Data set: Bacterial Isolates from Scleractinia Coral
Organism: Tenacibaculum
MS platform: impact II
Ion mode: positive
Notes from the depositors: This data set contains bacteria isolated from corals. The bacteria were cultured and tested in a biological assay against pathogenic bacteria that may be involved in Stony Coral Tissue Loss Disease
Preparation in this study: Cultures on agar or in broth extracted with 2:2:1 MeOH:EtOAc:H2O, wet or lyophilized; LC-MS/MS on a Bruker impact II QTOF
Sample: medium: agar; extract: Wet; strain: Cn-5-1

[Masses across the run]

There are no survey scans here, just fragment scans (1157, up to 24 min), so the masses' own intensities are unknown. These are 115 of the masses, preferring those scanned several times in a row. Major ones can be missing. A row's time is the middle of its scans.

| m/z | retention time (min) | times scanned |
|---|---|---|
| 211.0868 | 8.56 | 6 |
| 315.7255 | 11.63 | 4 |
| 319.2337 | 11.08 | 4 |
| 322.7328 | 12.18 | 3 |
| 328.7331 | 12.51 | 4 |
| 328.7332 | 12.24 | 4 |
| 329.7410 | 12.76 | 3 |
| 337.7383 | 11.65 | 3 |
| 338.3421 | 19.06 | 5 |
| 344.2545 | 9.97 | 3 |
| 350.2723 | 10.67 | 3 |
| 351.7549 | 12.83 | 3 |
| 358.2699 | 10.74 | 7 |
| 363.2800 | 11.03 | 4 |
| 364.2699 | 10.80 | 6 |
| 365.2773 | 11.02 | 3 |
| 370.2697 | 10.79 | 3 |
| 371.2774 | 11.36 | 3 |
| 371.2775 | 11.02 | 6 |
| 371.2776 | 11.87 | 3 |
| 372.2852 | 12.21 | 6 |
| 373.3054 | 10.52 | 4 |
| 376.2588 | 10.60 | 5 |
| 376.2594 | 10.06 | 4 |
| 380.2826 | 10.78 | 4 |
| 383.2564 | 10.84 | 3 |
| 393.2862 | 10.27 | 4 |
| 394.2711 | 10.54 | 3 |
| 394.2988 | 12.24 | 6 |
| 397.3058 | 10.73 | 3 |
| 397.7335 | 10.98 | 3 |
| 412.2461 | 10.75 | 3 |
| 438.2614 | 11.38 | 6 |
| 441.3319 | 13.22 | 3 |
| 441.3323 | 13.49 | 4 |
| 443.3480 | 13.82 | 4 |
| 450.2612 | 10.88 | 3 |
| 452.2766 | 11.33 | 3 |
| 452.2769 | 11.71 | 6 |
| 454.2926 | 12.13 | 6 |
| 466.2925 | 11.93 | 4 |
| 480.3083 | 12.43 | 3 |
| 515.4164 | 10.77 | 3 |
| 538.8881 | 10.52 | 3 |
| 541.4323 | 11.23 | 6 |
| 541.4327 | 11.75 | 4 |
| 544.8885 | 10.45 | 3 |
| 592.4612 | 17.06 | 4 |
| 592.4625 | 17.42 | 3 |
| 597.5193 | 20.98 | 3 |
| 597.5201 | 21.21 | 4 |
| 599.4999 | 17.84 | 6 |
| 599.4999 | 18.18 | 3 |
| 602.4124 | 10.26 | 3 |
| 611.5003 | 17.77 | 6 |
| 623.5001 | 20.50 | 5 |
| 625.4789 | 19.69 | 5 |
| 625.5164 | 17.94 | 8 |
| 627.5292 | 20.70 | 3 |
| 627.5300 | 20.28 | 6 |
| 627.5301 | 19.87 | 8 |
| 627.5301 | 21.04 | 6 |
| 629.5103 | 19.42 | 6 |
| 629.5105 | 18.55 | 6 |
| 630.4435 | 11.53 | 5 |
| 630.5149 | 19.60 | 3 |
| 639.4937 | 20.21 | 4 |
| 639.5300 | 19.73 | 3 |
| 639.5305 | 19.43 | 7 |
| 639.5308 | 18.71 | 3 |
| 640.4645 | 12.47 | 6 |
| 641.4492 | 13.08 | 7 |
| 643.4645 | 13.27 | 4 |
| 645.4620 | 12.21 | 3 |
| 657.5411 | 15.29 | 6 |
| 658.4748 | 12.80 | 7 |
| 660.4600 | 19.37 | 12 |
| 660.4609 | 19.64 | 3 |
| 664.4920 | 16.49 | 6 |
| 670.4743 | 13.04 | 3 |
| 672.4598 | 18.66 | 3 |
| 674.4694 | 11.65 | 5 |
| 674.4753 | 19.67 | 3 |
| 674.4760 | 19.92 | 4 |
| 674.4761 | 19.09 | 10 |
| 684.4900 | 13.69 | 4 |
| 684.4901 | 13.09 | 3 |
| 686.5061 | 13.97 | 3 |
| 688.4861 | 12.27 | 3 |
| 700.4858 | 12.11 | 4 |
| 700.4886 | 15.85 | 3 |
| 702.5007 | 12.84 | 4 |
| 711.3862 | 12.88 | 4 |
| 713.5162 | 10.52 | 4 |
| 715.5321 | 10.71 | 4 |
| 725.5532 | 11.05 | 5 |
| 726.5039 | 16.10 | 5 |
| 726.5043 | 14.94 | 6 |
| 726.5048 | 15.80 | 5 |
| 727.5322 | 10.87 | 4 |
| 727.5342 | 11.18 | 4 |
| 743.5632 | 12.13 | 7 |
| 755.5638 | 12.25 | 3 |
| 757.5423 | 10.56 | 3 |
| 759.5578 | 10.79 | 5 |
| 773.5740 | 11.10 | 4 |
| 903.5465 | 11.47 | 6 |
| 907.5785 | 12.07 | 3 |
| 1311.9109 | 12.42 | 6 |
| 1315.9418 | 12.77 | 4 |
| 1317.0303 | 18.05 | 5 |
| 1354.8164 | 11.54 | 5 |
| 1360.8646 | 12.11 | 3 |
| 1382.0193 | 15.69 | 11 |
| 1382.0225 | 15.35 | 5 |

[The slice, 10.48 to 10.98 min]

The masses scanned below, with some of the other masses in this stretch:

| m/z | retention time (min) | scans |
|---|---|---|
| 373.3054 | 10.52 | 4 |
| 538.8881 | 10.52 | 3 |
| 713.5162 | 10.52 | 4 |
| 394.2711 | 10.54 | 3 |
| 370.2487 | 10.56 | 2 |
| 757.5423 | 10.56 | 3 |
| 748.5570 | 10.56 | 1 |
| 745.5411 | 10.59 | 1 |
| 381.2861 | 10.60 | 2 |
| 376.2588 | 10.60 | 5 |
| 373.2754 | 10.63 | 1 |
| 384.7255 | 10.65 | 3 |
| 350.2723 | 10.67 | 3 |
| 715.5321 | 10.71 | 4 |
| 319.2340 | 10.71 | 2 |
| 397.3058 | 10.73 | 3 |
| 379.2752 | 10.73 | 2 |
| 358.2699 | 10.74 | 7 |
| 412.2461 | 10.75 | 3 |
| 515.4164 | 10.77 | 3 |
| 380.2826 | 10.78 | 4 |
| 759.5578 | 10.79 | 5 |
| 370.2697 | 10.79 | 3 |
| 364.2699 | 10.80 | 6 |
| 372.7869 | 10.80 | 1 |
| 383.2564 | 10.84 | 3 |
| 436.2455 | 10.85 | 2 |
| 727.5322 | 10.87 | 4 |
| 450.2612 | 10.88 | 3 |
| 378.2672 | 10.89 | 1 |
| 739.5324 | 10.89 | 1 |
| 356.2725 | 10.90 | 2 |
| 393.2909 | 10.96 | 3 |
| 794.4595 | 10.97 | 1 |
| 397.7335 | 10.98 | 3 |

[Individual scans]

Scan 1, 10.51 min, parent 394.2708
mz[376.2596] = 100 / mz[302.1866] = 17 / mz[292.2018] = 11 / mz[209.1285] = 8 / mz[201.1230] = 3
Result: Precursor loses H2O to 376.2596. C21H36N3O4+; most likely C21H35N3O4 as [M+H]+. No structure assigned. Confidence 0.78.
Chance of each structure for C21H35N3O4 [M+H]+:
0.10 CC(C)(C)C(=O)NCC1OC(Cc2cc(CN3CCCCC3)on2)CCC1O (in silico)
0.90 other

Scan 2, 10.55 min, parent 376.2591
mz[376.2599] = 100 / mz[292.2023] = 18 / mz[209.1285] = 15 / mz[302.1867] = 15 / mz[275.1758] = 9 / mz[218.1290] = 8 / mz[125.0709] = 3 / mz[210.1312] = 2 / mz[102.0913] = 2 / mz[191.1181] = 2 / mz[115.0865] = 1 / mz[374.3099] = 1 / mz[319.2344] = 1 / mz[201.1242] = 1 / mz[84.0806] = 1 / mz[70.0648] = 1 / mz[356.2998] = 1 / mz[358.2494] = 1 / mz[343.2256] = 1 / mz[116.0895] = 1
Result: Comes out with scan 1, and the two masses fit one molecule, C21H35N3O4, as [M+H]+ there and [M+H-H2O]+ here. The ion is then C21H34N3O3+.
Chance of each structure for C21H33N3O3 [M+H]+:
0.50 CC(C)(C)C(=O)Nc1cc(NC(=O)C(C)(C)C)cc(NC(=O)C(C)(C)C)c1
0.11 N-[3,5-bis(2-methylbutanoylamino)phenyl]-2-methylbutanamide, CCC(C)C(=O)Nc1cc(NC(=O)C(C)CC)cc(NC(=O)C(C)CC)c1
0.39 other

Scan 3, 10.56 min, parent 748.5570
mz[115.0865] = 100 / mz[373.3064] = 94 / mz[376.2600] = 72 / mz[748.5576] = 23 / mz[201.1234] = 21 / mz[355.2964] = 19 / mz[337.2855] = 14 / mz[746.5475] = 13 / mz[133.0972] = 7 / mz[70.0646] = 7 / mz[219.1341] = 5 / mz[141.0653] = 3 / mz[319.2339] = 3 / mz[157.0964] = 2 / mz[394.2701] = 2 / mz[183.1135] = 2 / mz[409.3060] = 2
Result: Small ions: 115.0865 C5H11N2O+, 70.0646 C4H8N+. Formula: undetermined. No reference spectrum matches.

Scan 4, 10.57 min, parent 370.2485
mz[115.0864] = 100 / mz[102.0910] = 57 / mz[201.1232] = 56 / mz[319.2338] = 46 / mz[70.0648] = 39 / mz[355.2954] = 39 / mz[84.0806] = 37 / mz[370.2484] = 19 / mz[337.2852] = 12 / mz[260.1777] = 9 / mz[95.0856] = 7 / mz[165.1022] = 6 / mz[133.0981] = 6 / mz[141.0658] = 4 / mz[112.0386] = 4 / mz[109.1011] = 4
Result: Small ions: 115.0864 C5H11N2O+, 95.0856 C7H11+, 84.0806 C5H10N+, 70.0648 C4H8N+. Commonly read as 84.0806 (lysine or pipecolate immonium), 70.0648 (proline immonium), though other structures fit. Formula: undetermined. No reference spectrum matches.

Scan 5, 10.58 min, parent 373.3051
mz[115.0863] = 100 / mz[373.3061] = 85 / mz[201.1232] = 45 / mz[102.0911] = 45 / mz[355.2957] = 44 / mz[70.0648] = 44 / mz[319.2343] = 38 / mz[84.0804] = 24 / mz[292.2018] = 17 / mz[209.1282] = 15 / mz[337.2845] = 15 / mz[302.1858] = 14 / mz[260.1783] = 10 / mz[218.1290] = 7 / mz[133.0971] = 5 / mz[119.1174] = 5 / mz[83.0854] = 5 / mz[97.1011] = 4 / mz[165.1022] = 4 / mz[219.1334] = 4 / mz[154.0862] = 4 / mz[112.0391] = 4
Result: Assigned product ions: 355.2957 C20H39N2O3+, 115.0863 C5H11N2O+, 102.0911 C5H12NO+. C20H41N2O4+; most likely C20H40N2O4 as [M+H]+. No structure assigned. Confidence 0.99. Likely class: Carboxylic acids and derivatives.

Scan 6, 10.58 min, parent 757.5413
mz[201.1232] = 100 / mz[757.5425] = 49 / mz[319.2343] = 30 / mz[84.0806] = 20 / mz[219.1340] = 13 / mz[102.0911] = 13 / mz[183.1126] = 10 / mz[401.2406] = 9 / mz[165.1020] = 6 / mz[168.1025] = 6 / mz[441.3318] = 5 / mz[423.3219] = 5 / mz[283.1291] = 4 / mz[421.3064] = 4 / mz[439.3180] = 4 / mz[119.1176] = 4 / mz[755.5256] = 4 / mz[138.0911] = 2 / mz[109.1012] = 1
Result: Fragment formulas: 319.2343 C14H31N4O4+, 84.0806 C5H10N+. Tentative composition C38H73N6O9+. Confidence 0.58.

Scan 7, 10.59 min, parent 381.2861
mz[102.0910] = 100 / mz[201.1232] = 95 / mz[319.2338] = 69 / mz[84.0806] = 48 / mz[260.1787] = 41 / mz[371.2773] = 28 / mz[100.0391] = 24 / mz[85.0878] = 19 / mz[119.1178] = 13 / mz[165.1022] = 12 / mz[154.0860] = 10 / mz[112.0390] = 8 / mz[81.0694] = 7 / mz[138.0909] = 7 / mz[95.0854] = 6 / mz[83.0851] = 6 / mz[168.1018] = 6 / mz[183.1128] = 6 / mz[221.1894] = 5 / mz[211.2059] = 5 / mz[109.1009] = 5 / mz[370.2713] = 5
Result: Small ions: 119.1178 C5H15N2O+, 112.0390 C5H6NO2+, 100.0391 C4H6NO2+, 84.0806 C5H10N+, 81.0694 C6H9+. Commonly read as 84.0806 (lysine or pipecolate immonium), though other structures fit. Formula: undetermined. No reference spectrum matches.

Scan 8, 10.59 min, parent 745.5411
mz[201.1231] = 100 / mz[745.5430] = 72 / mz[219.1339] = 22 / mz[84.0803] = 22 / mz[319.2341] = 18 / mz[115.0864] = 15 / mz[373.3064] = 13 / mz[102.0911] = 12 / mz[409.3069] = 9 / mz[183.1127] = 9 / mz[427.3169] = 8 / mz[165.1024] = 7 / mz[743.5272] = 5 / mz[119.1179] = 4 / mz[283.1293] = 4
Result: Small ions: 115.0864 C5H11N2O+, 84.0803 C5H10N+. Commonly read as 84.0803 (lysine or pipecolate immonium), though other structures fit. Formula: undetermined. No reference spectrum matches.

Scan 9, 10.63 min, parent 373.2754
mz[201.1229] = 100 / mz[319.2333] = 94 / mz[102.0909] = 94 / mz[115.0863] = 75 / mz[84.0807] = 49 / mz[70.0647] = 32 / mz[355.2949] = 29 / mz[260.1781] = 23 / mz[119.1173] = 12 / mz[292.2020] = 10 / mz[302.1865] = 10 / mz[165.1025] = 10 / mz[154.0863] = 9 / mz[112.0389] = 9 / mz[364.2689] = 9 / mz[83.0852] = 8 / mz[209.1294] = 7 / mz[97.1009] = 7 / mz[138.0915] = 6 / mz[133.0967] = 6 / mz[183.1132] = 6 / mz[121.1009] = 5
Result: Small ions: 119.1173 C5H15N2O+, 115.0863 C5H11N2O+, 112.0389 C5H6NO2+, 84.0807 C5H10N+, 70.0647 C4H8N+. Commonly read as 84.0807 (lysine or pipecolate immonium), 70.0647 (proline immonium), though other structures fit. Formula: undetermined. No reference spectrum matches.

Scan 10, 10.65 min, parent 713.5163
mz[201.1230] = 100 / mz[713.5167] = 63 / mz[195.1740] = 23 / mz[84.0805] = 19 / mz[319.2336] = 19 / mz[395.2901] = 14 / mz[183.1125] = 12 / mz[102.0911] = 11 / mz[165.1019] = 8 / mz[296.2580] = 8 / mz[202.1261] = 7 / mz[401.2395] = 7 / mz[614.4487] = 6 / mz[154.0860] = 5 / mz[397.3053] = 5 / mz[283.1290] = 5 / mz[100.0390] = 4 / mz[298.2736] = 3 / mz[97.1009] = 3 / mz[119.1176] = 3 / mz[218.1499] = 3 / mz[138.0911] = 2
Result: Fragment formulas: 319.2336 C14H31N4O4+, 195.1740 C13H23O+, 84.0805 C5H10N+. Tentative composition C36H69N6O8+. Confidence 0.58.

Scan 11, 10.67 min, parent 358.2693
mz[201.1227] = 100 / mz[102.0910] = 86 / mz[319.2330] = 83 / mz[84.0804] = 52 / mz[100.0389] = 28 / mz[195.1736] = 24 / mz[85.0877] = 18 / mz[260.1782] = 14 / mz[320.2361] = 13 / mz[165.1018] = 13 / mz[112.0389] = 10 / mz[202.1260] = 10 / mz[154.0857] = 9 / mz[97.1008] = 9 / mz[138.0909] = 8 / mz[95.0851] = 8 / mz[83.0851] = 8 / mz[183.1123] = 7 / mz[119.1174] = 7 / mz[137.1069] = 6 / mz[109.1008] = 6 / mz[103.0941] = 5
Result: Tentative composition C18H36N3O4+. This spectrum alone may not be enough to confirm it. Confidence 0.63.

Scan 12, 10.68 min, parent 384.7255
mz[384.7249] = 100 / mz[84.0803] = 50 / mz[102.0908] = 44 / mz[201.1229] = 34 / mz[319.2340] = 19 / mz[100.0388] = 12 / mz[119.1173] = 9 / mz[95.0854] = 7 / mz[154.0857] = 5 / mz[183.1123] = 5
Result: Small ions: 119.1173 C5H15N2O+, 100.0388 C4H6NO2+, 95.0854 C7H11+, 84.0803 C5H10N+. Commonly read as 84.0803 (lysine or pipecolate immonium), though other structures fit. Formula: undetermined. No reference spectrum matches.

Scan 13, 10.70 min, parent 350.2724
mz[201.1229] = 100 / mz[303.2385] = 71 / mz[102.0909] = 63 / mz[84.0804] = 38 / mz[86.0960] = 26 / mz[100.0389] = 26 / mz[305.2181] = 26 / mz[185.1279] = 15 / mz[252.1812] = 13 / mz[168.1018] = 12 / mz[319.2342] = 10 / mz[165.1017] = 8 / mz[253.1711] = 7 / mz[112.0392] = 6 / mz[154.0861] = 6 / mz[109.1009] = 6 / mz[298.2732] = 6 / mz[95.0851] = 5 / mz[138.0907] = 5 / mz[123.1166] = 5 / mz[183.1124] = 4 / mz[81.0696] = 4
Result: Small ions: 112.0392 C5H6NO2+, 109.1009 C8H13+, 100.0389 C4H6NO2+, 86.0960 C5H12N+, 84.0804 C5H10N+. Commonly read as 86.0960 (leucine or isoleucine immonium), 84.0804 (lysine or pipecolate immonium), though other structures fit. Formula: undetermined. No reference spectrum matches.

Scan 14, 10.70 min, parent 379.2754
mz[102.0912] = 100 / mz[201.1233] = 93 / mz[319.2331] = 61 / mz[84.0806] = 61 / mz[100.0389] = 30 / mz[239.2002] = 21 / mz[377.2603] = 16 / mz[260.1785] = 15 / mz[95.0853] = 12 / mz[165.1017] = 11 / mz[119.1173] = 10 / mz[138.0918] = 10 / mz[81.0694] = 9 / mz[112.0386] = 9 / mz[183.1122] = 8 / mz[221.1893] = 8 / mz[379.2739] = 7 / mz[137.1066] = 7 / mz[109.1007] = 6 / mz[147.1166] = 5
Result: Small ions: 138.0918 C8H12NO+, 119.1173 C5H15N2O+, 100.0389 C4H6NO2+, 95.0853 C7H11+, 84.0806 C5H10N+. Commonly read as 84.0806 (lysine or pipecolate immonium), though other structures fit. Formula: undetermined. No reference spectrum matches.

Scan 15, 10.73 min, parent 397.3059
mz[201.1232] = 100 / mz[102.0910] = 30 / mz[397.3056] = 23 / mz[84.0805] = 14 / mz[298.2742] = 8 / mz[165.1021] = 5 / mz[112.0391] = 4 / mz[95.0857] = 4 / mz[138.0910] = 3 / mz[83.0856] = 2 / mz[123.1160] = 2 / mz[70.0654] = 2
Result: Fragments: 102.0910 C5H12NO+, 84.0805 C5H10N+. Tentative composition C22H41N2O4+. Confidence 0.60.

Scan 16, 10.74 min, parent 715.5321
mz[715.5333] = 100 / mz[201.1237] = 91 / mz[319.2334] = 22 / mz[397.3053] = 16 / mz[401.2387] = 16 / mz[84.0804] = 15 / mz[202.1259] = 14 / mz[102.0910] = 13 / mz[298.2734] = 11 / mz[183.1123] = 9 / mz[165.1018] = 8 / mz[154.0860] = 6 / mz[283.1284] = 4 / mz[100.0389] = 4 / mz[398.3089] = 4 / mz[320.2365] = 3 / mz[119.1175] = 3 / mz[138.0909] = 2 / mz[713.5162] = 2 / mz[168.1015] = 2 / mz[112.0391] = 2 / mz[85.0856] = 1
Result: Tentatively CCCCCCCCCCCCC(=O)N(O)CCCCCNC(=O)CCC(=O)N(O)CCCCCNC(=O)CCC(=O)N(O)CCCCCN or a related isomer (C36H70N6O8, [M+H]+). Confidence 0.52.
Chance of each structure for C36H70N6O8 [M+H]+:
0.33 CCCCCCCCCCCCC(=O)N(O)CCCCCNC(=O)CCC(=O)N(O)CCCCCNC(=O)CCC(=O)N(O)CCCCCN
0.29 CC(C)CCCCCCCCCC(=O)N(O)CCCCCNC(=O)CCC(=O)N(O)CCCCCNC(=O)CCC(=O)N(O)CCCCCN
0.38 other

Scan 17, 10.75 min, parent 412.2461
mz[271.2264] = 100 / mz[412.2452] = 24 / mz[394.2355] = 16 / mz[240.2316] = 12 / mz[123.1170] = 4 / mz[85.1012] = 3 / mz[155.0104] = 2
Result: Lipid: LPE 13:0 (C18H38NO7P, [M+H]+). The spectrum gives chain length, not branching or attachment site.

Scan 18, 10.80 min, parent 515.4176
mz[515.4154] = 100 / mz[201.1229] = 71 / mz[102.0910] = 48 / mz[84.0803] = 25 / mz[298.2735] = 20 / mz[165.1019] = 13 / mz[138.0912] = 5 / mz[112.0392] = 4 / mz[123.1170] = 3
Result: Fragment formulas: 298.2735 C18H36NO2+, 138.0912 C8H12NO+, 102.0910 C5H12NO+, 84.0803 C5H10N+. C27H55N4O5+; most likely C27H54N4O5 as [M+H]+. No structure assigned. Confidence 0.77.

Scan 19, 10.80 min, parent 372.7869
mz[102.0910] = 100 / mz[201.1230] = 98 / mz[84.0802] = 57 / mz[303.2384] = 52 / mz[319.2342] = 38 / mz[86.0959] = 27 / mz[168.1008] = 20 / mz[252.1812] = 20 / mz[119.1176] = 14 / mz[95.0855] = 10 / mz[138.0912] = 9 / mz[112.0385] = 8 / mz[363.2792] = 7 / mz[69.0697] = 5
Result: Small ions: 119.1176 C5H15N2O+, 112.0385 C5H6NO2+, 95.0855 C7H11+, 86.0959 C5H12N+, 84.0802 C5H10N+. Commonly read as 86.0959 (leucine or isoleucine immonium), 84.0802 (lysine or pipecolate immonium), though other structures fit. Formula: undetermined. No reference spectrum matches.

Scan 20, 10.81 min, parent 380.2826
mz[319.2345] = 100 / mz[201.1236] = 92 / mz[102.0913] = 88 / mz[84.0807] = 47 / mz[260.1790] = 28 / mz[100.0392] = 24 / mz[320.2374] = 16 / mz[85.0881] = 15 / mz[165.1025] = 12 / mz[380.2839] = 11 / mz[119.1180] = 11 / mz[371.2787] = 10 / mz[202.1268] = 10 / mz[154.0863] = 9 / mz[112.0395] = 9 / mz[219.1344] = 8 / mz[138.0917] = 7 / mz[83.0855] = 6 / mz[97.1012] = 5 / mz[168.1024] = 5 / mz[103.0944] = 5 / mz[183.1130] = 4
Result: Small ions: 138.0917 C8H12NO+, 119.1180 C5H15N2O+, 112.0395 C5H6NO2+, 100.0392 C4H6NO2+, 84.0807 C5H10N+. Commonly read as 84.0807 (lysine or pipecolate immonium), though other structures fit. Formula: undetermined. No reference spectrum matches.

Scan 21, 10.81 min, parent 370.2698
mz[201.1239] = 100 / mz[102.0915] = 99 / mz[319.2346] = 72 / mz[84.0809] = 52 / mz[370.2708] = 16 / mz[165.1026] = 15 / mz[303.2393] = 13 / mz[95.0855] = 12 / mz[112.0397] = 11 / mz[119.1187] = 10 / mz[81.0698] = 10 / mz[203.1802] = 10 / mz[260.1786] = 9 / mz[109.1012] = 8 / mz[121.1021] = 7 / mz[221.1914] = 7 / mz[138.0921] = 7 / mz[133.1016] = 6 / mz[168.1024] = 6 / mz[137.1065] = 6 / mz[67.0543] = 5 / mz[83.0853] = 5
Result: Fragment formulas: 112.0397 C5H6NO2+, 102.0915 C5H12NO+, 95.0855 C7H11+, 84.0809 C5H10N+. Tentative composition C19H36N3O4+. Confidence 0.51.

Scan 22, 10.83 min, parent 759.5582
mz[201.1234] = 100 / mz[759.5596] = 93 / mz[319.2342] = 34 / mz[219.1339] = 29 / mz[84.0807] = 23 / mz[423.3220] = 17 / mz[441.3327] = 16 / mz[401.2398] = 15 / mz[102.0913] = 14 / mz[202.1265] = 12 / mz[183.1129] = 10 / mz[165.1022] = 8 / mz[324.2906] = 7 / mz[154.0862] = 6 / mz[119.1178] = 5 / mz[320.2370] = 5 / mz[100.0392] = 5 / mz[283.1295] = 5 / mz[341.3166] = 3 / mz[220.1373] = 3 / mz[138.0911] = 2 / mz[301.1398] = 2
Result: Small ions: 119.1178 C5H15N2O+, 84.0807 C5H10N+. Commonly read as 84.0807 (lysine or pipecolate immonium), though other structures fit. Candidate ion formulas, none certain: C38H75N6O9+, score 0.32. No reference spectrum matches.

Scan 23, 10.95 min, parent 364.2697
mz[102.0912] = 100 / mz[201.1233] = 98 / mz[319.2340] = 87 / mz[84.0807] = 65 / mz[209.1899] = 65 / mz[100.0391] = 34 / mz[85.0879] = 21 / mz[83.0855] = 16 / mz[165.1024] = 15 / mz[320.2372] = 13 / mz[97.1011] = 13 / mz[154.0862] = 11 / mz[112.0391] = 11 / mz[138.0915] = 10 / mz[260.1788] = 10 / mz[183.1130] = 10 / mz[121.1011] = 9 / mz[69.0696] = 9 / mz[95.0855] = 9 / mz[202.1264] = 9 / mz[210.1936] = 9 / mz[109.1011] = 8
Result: Small ions: 112.0391 C5H6NO2+, 100.0391 C4H6NO2+, 97.1011 C7H13+, 84.0807 C5H10N+, 83.0855 C6H11+. Commonly read as 84.0807 (lysine or pipecolate immonium), though other structures fit. Formula: undetermined. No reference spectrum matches.

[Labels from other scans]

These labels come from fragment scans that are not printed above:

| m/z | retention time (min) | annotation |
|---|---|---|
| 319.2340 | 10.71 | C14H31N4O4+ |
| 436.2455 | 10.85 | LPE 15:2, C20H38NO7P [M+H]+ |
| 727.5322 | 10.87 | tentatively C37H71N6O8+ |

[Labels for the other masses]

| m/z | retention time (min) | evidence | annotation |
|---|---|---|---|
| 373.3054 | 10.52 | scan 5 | probably C20H40N2O4 [M+H]+ |
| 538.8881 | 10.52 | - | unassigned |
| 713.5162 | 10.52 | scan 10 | tentatively C36H69N6O8+ |
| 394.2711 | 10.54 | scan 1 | probably C21H35N3O4 [M+H]+ |
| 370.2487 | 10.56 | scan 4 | unassigned |
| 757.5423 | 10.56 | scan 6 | tentatively C38H73N6O9+ |
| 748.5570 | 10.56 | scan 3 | unassigned |
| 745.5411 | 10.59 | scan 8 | unassigned |
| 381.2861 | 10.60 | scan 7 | unassigned |
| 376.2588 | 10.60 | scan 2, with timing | probably [M+H-H2O]+ of the molecule that gives 394.2711 (C21H35N3O4) |
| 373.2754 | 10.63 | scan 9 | unassigned |
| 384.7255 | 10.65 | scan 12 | unassigned |
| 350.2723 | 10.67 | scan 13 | unassigned |
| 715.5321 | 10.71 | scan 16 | tentatively CCCCCCCCCCCCC(=O)N(O)CCCCCNC(=O)CCC(=O)N(O)CCCCCNC(=O)CCC(=O)N(O)CCCCCN or an isomer, C36H70N6O8 [M+H]+ |
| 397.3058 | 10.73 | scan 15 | tentatively C22H41N2O4+ |
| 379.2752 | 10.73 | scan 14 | unassigned |
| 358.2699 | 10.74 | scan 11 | tentatively C18H36N3O4+ |
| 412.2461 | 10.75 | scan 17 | LPE 13:0, C18H38NO7P [M+H]+ |
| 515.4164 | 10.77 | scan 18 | probably C27H54N4O5 [M+H]+ |
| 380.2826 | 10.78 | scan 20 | unassigned |
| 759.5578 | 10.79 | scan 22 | unassigned |
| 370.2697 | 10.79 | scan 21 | tentatively C19H36N3O4+ |
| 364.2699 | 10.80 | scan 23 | unassigned |
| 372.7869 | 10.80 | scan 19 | unassigned |
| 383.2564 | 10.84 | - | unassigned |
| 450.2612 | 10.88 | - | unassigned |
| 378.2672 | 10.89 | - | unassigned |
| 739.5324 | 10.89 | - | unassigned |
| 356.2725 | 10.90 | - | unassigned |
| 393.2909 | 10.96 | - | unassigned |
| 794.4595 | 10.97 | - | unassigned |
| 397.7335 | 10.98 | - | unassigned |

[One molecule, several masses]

- At 10.54 min, 2 masses probably come from one molecule, C21H35N3O4: 394.2711 [M+H]+ and 376.2588 [M+H-H2O]+.